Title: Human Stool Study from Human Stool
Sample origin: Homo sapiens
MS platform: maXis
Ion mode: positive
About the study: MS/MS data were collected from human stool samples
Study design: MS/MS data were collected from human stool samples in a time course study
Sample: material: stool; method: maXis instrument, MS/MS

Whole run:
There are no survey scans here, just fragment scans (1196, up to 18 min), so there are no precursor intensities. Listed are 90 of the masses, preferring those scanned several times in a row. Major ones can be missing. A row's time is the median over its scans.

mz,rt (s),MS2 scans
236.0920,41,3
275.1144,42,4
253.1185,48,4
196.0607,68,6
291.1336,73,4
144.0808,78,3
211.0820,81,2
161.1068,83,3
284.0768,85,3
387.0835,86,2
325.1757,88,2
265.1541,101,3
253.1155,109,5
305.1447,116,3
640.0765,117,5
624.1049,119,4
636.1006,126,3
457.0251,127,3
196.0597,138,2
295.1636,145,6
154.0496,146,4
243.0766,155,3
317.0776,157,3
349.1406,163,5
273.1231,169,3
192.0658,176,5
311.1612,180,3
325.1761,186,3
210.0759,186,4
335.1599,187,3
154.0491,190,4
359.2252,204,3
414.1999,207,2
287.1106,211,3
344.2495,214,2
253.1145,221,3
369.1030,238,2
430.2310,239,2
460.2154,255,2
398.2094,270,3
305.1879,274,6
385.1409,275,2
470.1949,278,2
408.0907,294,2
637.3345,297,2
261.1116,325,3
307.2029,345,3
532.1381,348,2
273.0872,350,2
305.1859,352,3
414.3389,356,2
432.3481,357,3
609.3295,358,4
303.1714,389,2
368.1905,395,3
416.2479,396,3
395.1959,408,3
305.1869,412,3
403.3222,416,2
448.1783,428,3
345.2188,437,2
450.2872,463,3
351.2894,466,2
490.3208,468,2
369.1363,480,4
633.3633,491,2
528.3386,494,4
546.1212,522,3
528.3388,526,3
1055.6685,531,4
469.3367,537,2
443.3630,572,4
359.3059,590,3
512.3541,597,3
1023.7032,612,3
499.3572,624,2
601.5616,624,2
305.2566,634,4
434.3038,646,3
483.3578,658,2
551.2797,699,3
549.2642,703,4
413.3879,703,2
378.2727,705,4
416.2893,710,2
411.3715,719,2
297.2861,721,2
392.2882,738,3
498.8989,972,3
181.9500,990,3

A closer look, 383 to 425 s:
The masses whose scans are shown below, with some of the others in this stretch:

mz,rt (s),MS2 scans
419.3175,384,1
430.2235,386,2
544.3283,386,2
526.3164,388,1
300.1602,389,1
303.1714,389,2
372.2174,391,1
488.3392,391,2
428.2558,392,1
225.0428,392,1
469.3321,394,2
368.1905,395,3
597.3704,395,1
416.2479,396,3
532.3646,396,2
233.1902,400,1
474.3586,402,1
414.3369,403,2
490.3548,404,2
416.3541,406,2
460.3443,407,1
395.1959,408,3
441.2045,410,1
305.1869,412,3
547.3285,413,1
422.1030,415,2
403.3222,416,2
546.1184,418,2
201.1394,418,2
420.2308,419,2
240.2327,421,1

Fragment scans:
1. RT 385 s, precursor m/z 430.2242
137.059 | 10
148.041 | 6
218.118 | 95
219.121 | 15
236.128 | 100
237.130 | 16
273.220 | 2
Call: Candidate ion formulas, none certain: C24H32NO6+, score 0.40; C21H36NO6S+, score 0.34. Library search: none.

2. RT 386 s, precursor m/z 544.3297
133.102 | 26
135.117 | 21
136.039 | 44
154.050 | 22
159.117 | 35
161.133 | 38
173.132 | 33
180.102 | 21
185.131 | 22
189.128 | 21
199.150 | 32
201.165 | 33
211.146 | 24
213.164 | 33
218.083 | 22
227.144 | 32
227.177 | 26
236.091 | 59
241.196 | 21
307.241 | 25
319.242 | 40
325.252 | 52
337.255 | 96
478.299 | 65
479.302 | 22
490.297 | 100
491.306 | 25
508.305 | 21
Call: Likely formula C31H45NO7 ([M+H]+, ion C31H46NO7+). Estimated probability 0.90. Likely class: Steroids and steroid derivatives.
Chance of each structure for C31H45NO7 [M+H]+: CC(CCC(=O)Nc1ccc(O)c(C(=O)O)c1)C1CCC2C3C(O)CC4CC(O)CCC4(C)C3CC(O)C12C (in silico), p=19% | not listed, p=81%
Peak assignments: 133.102: C10H13+ | 135.117: C10H15+ | 136.039: C7H6NO2+ | 154.050: C7H8NO3+ | 159.117: C12H15+ | 161.133: C12H17+ | 173.132: C13H17+ | 180.102: C10H14NO2+ | 185.131: C14H17+ | 189.128: C13H17O+ | 199.150: C15H19+ | 201.165: C15H21+ | 213.164: C16H21+ | 218.083: C12H12NO3+ | 227.144: C16H19O+ | 236.091: C12H14NO4+ | 241.196: C18H25+ | 307.241: C23H31+ | 319.242: C24H31+ | 325.252: C23H33O+ | 337.255: C24H33O+ | 478.299: C30H40NO4+ | 490.297: C31H40NO4+ (loss of 3 H2O) | 491.306: C28H43O7+ (loss of C3H3N) | 508.305: C31H42NO5+ (loss of 2 H2O)

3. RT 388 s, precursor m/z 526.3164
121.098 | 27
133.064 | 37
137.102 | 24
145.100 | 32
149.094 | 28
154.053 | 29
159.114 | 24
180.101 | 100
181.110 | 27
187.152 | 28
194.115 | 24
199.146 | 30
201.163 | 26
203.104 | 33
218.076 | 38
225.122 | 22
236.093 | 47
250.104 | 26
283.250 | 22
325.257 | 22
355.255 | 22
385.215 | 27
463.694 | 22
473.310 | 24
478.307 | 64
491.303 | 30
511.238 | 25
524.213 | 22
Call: Composition C31H44NO6+; not identified further. Another ion of the same compound would help confirm this. Estimated probability 0.92.
Peak assignments: 133.064: C9H9O+ | 145.100: C11H13+ | 180.101: C10H14NO2+ | 199.146: C15H19+ | 201.163: C15H21+ | 203.104: C13H15O2+ | 236.093: C12H14NO4+

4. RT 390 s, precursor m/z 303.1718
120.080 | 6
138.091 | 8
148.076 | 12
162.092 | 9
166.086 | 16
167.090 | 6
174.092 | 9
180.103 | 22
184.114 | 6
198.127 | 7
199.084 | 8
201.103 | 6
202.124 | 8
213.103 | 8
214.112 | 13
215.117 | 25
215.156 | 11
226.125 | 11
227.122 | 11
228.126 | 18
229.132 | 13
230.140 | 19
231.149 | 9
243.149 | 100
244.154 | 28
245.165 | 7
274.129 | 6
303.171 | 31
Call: Tentatively CCC1=C(C)C(=O)NC1=Cc1[nH]c(C)c(CCC(=O)O)c1C or a related isomer (C17H22N2O3, [M+H]+). Estimated probability 0.51. Likely class: Tetrapyrroles and derivatives.
Chance of each structure for C17H22N2O3 [M+H]+: CCC1=C(C)C(=O)NC1=Cc1[nH]c(C)c(CCC(=O)O)c1C, p=20% | CCC1=C(CC)C(=Cc2[nH]cc(CCC(=O)O)c2C)NC1=O, p=4% | CCC1=C(C)C(=O)NC1=Cc1cc(C)c(CCCC(=O)O)[nH]1, p=3% | not listed, p=73%
Peak assignments: 120.080: C8H10N+ | 138.091: C8H12NO+ | 148.076: C9H10NO+ | 162.092: C10H12NO+ | 166.086: C9H12NO2+ | 174.092: C11H12NO+ | 180.103: C10H14NO2+ | 184.114: C13H14N+ | 198.127: C14H16N+ | 201.103: C12H13N2O+ | 202.124: C13H16NO+ | 213.103: C13H13N2O+ (loss of C4H10O2) | 215.117: C13H15N2O+ (loss of C4H8O2) | 215.156: C14H19N2+ (loss of C3H4O3) | 226.125: C15H16NO+ (loss of C2H7NO2) | 229.132: C14H17N2O+ (loss of C3H6O2) | 231.149: C14H19N2O+ (loss of C3H4O2) | 243.149: C15H19N2O+ (loss of C2H4O2) | 245.165: C15H21N2O+ (loss of C2H2O2) | 303.171: C17H23N2O3+ (precursor)

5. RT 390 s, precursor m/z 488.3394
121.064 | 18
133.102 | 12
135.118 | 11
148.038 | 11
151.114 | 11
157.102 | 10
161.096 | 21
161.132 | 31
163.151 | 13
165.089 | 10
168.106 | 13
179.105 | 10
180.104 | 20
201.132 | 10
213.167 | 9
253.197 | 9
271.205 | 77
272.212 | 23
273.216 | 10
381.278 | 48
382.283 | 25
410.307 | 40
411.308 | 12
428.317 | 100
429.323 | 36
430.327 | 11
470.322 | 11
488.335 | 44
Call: Likely formula C29H45NO5 ([M+H]+, ion C29H46NO5+). Estimated probability 0.92. Likely class: Steroids and steroid derivatives.
Peak assignments: 121.064: C8H9O+ | 133.102: C10H13+ | 135.118: C10H15+ | 148.038: C8H6NO2+ | 151.114: C10H15O+ | 157.102: C12H13+ | 161.096: C11H13O+ | 161.132: C12H17+ | 179.105: C11H15O2+ | 180.104: C10H14NO2+ | 253.197: C19H25+ | 271.205: C19H27O+ | 381.278: C26H37O2+ | 410.307: C27H40NO2+ (loss of C2H6O3) | 428.317: C27H42NO3+ (loss of C2H4O2) | 470.322: C29H44NO4+ (loss of H2O) | 488.335: C29H46NO5+ (precursor)

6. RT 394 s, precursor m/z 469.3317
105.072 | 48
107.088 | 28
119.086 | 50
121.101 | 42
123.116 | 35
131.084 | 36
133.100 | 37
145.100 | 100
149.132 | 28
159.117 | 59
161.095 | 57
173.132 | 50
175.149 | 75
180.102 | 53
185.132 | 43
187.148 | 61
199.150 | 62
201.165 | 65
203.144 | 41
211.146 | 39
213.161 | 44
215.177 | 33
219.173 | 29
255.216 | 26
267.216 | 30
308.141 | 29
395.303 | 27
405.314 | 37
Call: Composition C30H45O4+; not identified further. Estimated probability 1.00. Likely class: Prenol lipids.
Chance of each structure for C30H46O5 [M+H-H2O]+: Quillaic acid, CC1(C)CCC2(C(=O)O)C(O)CC3(C)C(=CCC4C5(C)CCC(O)C(C)(C=O)C5CCC43C)C2C1, p=11% | not listed, p=89%
Peak assignments: 105.072: C8H9+ | 119.086: C9H11+ | 121.101: C9H13+ | 123.116: C9H15+ | 131.084: C10H11+ | 133.100: C10H13+ | 145.100: C11H13+ | 149.132: C11H17+ | 159.117: C12H15+ | 161.095: C11H13O+ | 173.132: C13H17+ | 175.149: C13H19+ | 185.132: C14H17+ | 187.148: C14H19+ | 199.150: C15H19+ | 201.165: C15H21+ | 203.144: C14H19O+ | 211.146: C16H19+ | 215.177: C16H23+ | 219.173: C15H23O+ | 405.314: C29H41O+ (loss of CH2O2 + H2O)

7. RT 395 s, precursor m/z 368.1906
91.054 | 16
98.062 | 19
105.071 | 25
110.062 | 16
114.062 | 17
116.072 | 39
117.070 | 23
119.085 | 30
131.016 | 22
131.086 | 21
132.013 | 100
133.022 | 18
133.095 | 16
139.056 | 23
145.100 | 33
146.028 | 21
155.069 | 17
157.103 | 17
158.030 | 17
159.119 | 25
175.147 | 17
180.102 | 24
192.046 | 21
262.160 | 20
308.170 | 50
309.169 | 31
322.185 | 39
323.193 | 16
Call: Likely formula C19H29NO4S ([M+H]+, ion C19H30NO4S+). A better scan would help confirm this. Estimated probability 0.84.
Peak assignments: 91.054: C7H7+ | 105.071: C8H9+ | 116.072: C5H10NO2+ | 117.070: C9H9+ | 119.085: C9H11+ | 131.016: C5H7O2S+ | 131.086: C10H11+ | 132.013: C4H6NO2S+ | 145.100: C11H13+ | 146.028: C5H8NO2S+ | 155.069: C8H11O3+ | 175.147: C13H19+ | 180.102: C10H14NO2+ | 308.170: C17H26NO2S+ (loss of C2H4O2) | 322.185: C18H28NO2S+ (loss of CH2O2)

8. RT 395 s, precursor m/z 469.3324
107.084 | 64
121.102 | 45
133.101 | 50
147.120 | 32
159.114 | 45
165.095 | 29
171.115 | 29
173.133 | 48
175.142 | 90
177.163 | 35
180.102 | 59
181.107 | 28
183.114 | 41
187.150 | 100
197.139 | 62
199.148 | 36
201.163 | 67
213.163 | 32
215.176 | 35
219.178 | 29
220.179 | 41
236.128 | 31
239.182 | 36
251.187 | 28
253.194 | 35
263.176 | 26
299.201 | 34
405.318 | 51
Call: Best ion formula, uncertain: C30H45O4+. Estimated probability 0.61.
Peak assignments: 107.084: C8H11+ | 121.102: C9H13+ | 133.101: C10H13+ | 171.115: C13H15+ | 173.133: C13H17+ | 177.163: C13H21+ | 187.150: C14H19+ | 199.148: C15H19+ | 201.163: C15H21+ | 213.163: C16H21+ | 239.182: C18H23+ | 253.194: C19H25+ | 299.201: C20H27O2+ | 405.318: C29H41O+ (loss of CH2O2 + H2O)

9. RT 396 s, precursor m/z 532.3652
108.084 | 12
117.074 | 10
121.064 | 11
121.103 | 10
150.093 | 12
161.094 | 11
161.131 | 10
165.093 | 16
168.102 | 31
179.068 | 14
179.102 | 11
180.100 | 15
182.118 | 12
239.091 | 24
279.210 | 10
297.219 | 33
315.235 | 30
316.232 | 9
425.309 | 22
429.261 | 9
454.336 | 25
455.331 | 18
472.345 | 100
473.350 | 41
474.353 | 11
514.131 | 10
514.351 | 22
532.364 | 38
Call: Best ion formula, uncertain: C31H50NO6+. Estimated probability 0.59.
Peak assignments: 121.064: C8H9O+ | 161.131: C12H17+ | 165.093: C10H13O2+ | 168.102: C9H14NO2+ | 182.118: C10H16NO2+ | 239.091: C12H15O5+ | 279.210: C21H27+ | 297.219: C21H29O+ | 315.235: C21H31O2+ | 425.309: C28H41O3+ | 429.261: C26H37O5+ | 454.336: C29H44NO3+ (loss of C2H6O3) | 472.345: C29H46NO4+ (loss of C2H4O2) | 514.351: C31H48NO5+ (loss of H2O) | 532.364: C31H50NO6+ (precursor)

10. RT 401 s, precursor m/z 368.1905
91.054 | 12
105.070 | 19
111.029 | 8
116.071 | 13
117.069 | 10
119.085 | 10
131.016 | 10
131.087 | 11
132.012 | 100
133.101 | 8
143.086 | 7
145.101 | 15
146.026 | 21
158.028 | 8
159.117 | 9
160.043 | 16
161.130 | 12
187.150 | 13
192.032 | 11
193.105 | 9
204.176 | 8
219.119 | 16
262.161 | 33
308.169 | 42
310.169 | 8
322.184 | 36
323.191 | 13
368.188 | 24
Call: Likely formula C19H29NO4S ([M+H]+, ion C19H30NO4S+). A better scan would help confirm this. Estimated probability 0.82.
Peak assignments: 91.054: C7H7+ | 105.070: C8H9+ | 116.071: C5H10NO2+ | 117.069: C9H9+ | 119.085: C9H11+ | 131.016: C5H7O2S+ | 131.087: C10H11+ | 132.012: C4H6NO2S+ | 133.101: C10H13+ | 143.086: C11H11+ | 145.101: C11H13+ | 158.028: C6H8NO2S+ | 159.117: C12H15+ | 160.043: C6H10NO2S+ | 193.105: C12H17S+ | 204.176: C14H22N+ | 308.169: C17H26NO2S+ (loss of C2H4O2) | 322.184: C18H28NO2S+ (loss of CH2O2) | 368.188: C19H30NO4S+ (precursor)

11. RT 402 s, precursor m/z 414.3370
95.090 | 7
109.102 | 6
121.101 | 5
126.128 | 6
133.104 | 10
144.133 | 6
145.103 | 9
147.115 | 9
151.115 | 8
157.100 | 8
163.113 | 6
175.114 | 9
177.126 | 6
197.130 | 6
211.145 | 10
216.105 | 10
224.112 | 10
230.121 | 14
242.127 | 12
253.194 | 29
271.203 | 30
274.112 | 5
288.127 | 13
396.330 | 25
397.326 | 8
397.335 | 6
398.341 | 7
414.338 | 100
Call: Composition C27H44NO2+; not identified further. Estimated probability 0.99. Likely class: Steroids and steroid derivatives. Possibly formed in the source.
Peak assignments: 109.102: C8H13+ | 121.101: C9H13+ | 126.128: C8H16N+ | 145.103: C11H13+ | 147.115: C11H15+ | 157.100: C12H13+ | 163.113: C11H15O+ | 175.114: C12H15O+ | 177.126: C12H17O+ | 197.130: C15H17+ | 216.105: C13H14NO2+ | 230.121: C14H16NO2+ | 253.194: C19H25+ | 271.203: C19H27O+ | 396.330: C27H42NO+ (loss of H2O) | 414.338: C27H44NO2+ (precursor)

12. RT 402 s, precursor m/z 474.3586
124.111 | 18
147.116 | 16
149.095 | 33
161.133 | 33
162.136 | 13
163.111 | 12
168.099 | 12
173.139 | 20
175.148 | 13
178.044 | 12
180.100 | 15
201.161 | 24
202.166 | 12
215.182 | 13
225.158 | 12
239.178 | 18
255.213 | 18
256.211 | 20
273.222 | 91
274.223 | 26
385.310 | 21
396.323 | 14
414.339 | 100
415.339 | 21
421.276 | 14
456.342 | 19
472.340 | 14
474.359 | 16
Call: Composition C29H48NO4+; not identified further. Estimated probability 0.99. Likely class: Steroids and steroid derivatives.
Peak assignments: 124.111: C8H14N+ | 147.116: C11H15+ | 149.095: C10H13O+ | 161.133: C12H17+ | 163.111: C11H15O+ | 175.148: C13H19+ | 180.100: C10H14NO2+ | 215.182: C16H23+ | 239.178: C18H23+ | 255.213: C19H27+ | 273.222: C19H29O+ | 385.310: C26H41O2+ (loss of C3H7NO2) | 414.339: C27H44NO2+ (loss of C2H4O2) | 474.359: C29H48NO4+ (precursor)

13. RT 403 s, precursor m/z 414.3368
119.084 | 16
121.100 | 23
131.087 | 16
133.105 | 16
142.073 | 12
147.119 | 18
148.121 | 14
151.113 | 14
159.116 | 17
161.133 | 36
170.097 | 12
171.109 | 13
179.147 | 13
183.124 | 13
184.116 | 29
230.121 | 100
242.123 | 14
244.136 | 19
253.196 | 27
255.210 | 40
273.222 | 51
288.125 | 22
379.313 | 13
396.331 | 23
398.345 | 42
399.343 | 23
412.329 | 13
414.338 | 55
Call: Best ion formula, uncertain: C27H44NO2+. Possibly formed in the source.

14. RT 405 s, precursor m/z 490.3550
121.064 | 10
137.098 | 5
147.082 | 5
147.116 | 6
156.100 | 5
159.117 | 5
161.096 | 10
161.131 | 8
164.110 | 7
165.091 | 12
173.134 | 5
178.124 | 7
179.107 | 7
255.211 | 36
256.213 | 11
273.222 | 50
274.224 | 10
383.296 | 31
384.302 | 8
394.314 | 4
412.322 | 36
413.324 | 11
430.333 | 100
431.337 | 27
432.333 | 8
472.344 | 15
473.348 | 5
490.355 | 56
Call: Likely formula C29H47NO5 ([M+H]+, ion C29H48NO5+). Estimated probability 0.94. Likely class: Steroids and steroid derivatives.
Chance of each structure for C29H47NO5 [M+H]+: CC(=O)OC1CC(CO)CNC12OC1CC3C4CCC5CC(O)CCC5(C)C4CCC3(C)C1C2C (in silico), p=15% | CC(=O)OC1CCC2(C)C(CCC3C2CCC2(C)C3CC3OC4(NCC(CO)CC4O)C(C)C32)C1 (in silico), p=3% | not listed, p=82%
Peak assignments: 121.064: C8H9O+ | 137.098: C9H13O+ | 147.082: C10H11O+ | 147.116: C11H15+ | 159.117: C12H15+ | 161.096: C11H13O+ | 161.131: C12H17+ | 165.091: C10H13O2+ | 173.134: C13H17+ | 178.124: C11H16NO+ | 179.107: C11H15O2+ | 255.211: C19H27+ | 273.222: C19H29O+ | 383.296: C26H39O2+ | 394.314: C27H40NO+ | 412.322: C27H42NO2+ (loss of C2H6O3) | 430.333: C27H44NO3+ (loss of C2H4O2) | 472.344: C29H46NO4+ (loss of H2O) | 490.355: C29H48NO5+ (precursor)

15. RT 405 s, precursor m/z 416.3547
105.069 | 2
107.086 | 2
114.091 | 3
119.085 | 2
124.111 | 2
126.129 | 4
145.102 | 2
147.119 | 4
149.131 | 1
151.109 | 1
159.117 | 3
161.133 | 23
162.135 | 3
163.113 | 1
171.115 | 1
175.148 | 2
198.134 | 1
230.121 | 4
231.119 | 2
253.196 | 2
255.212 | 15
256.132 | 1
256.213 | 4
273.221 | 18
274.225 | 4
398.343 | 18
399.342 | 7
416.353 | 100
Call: C27H45NO2, [M+H]+: Tomatidine or an isomer (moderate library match). CC1CCC2(NC1)OC1CC3C4CCC5CC(O)CCC5(C)C4CCC3(C)C1C2C. Belongs to Lipids and lipid-like molecules / Steroids and steroid derivatives.
Peak assignments: 107.086: C8H11+ | 114.091: C6H12NO+ | 124.111: C8H14N+ | 126.129: C8H16N+ | 145.102: C11H13+ | 147.119: C11H15+ | 159.117: C12H15+ | 161.133: C12H17+ | 255.212: C19H27+ | 273.221: C19H29O+ | 398.343: C27H44NO+ (loss of H2O) | 416.353: C27H46NO2+ (precursor)

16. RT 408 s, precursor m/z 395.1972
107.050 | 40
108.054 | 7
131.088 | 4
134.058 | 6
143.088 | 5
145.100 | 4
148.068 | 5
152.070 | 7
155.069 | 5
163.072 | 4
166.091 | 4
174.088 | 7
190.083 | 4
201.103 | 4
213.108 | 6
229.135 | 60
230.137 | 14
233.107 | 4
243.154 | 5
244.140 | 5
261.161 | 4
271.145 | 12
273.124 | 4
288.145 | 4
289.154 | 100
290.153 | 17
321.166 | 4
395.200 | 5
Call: Likely formula C23H26N2O4 ([M+H]+, ion C23H27N2O4+). Estimated probability 0.94.
Peak assignments: 107.050: C7H7O+ | 145.100: C11H13+ | 152.070: C8H10NO2+ | 155.069: C8H11O3+ | 201.103: C12H13N2O+ | 229.135: C14H17N2O+ | 233.107: C16H13N2+ | 273.124: C15H17N2O3+ | 289.154: C16H21N2O3+ | 290.153: C20H20NO+ | 395.200: C23H27N2O4+ (precursor)

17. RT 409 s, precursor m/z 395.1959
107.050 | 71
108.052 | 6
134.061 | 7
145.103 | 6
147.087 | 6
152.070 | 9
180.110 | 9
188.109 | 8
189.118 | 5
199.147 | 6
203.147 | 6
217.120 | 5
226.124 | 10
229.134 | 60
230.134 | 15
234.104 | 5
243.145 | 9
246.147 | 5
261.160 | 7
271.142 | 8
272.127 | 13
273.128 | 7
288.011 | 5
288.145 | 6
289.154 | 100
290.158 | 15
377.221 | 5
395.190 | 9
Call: Likely formula C23H26N2O4 ([M+H]+, ion C23H27N2O4+). Estimated probability 0.93.
Peak assignments: 107.050: C7H7O+ | 134.061: C8H8NO+ | 145.103: C11H13+ | 152.070: C8H10NO2+ | 188.109: C12H14NO+ | 217.120: C9H17N2O4+ | 226.124: C15H16NO+ | 229.134: C14H17N2O+ | 246.147: C15H20NO2+ | 261.160: C15H21N2O2+ | 271.142: C16H19N2O2+ | 272.127: C16H18NO3+ | 273.128: C20H17O+ | 289.154: C16H21N2O3+

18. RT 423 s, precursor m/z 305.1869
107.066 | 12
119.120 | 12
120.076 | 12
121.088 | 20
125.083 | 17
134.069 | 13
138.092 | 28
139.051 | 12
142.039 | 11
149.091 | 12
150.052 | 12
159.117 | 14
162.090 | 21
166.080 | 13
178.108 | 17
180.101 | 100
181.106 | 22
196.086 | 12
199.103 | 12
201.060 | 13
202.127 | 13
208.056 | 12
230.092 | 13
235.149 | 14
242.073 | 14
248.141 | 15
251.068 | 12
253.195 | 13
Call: By mass alone: 149.091 C5H13N2O3+, 119.120 C5H15N2O+. No confident formula. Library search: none.

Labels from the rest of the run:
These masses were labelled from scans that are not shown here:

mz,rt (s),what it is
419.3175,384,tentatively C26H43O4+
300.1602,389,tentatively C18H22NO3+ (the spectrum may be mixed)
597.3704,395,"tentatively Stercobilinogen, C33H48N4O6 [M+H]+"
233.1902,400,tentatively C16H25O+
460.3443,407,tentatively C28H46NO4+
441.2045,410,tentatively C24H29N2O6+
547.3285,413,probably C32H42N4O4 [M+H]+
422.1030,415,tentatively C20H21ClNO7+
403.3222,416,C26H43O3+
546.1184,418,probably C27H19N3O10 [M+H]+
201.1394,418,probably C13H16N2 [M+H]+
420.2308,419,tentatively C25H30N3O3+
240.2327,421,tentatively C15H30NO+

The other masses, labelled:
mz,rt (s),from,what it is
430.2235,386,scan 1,unlabelled
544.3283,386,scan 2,probably C31H45NO7 [M+H]+
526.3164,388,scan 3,probably C31H44NO6+
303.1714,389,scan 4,"tentatively CCC1=C(C)C(=O)NC1=Cc1[nH]c(C)c(CCC(=O)O)c1C or an isomer, C17H22N2O3 [M+H]+"
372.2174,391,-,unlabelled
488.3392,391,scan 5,probably C29H45NO5 [M+H]+
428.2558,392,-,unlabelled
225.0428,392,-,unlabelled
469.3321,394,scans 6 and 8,C30H45O4+
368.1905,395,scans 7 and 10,probably C19H29NO4S [M+H]+
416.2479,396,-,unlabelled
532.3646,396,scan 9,tentatively C31H50NO6+
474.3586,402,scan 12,C29H48NO4+
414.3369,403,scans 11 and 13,C27H44NO2+
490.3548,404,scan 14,probably C29H47NO5 [M+H]+
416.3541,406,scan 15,"tentatively Tomatidine or an isomer, C27H45NO2 [M+H]+"
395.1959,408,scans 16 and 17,probably C23H26N2O4 [M+H]+
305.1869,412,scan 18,unlabelled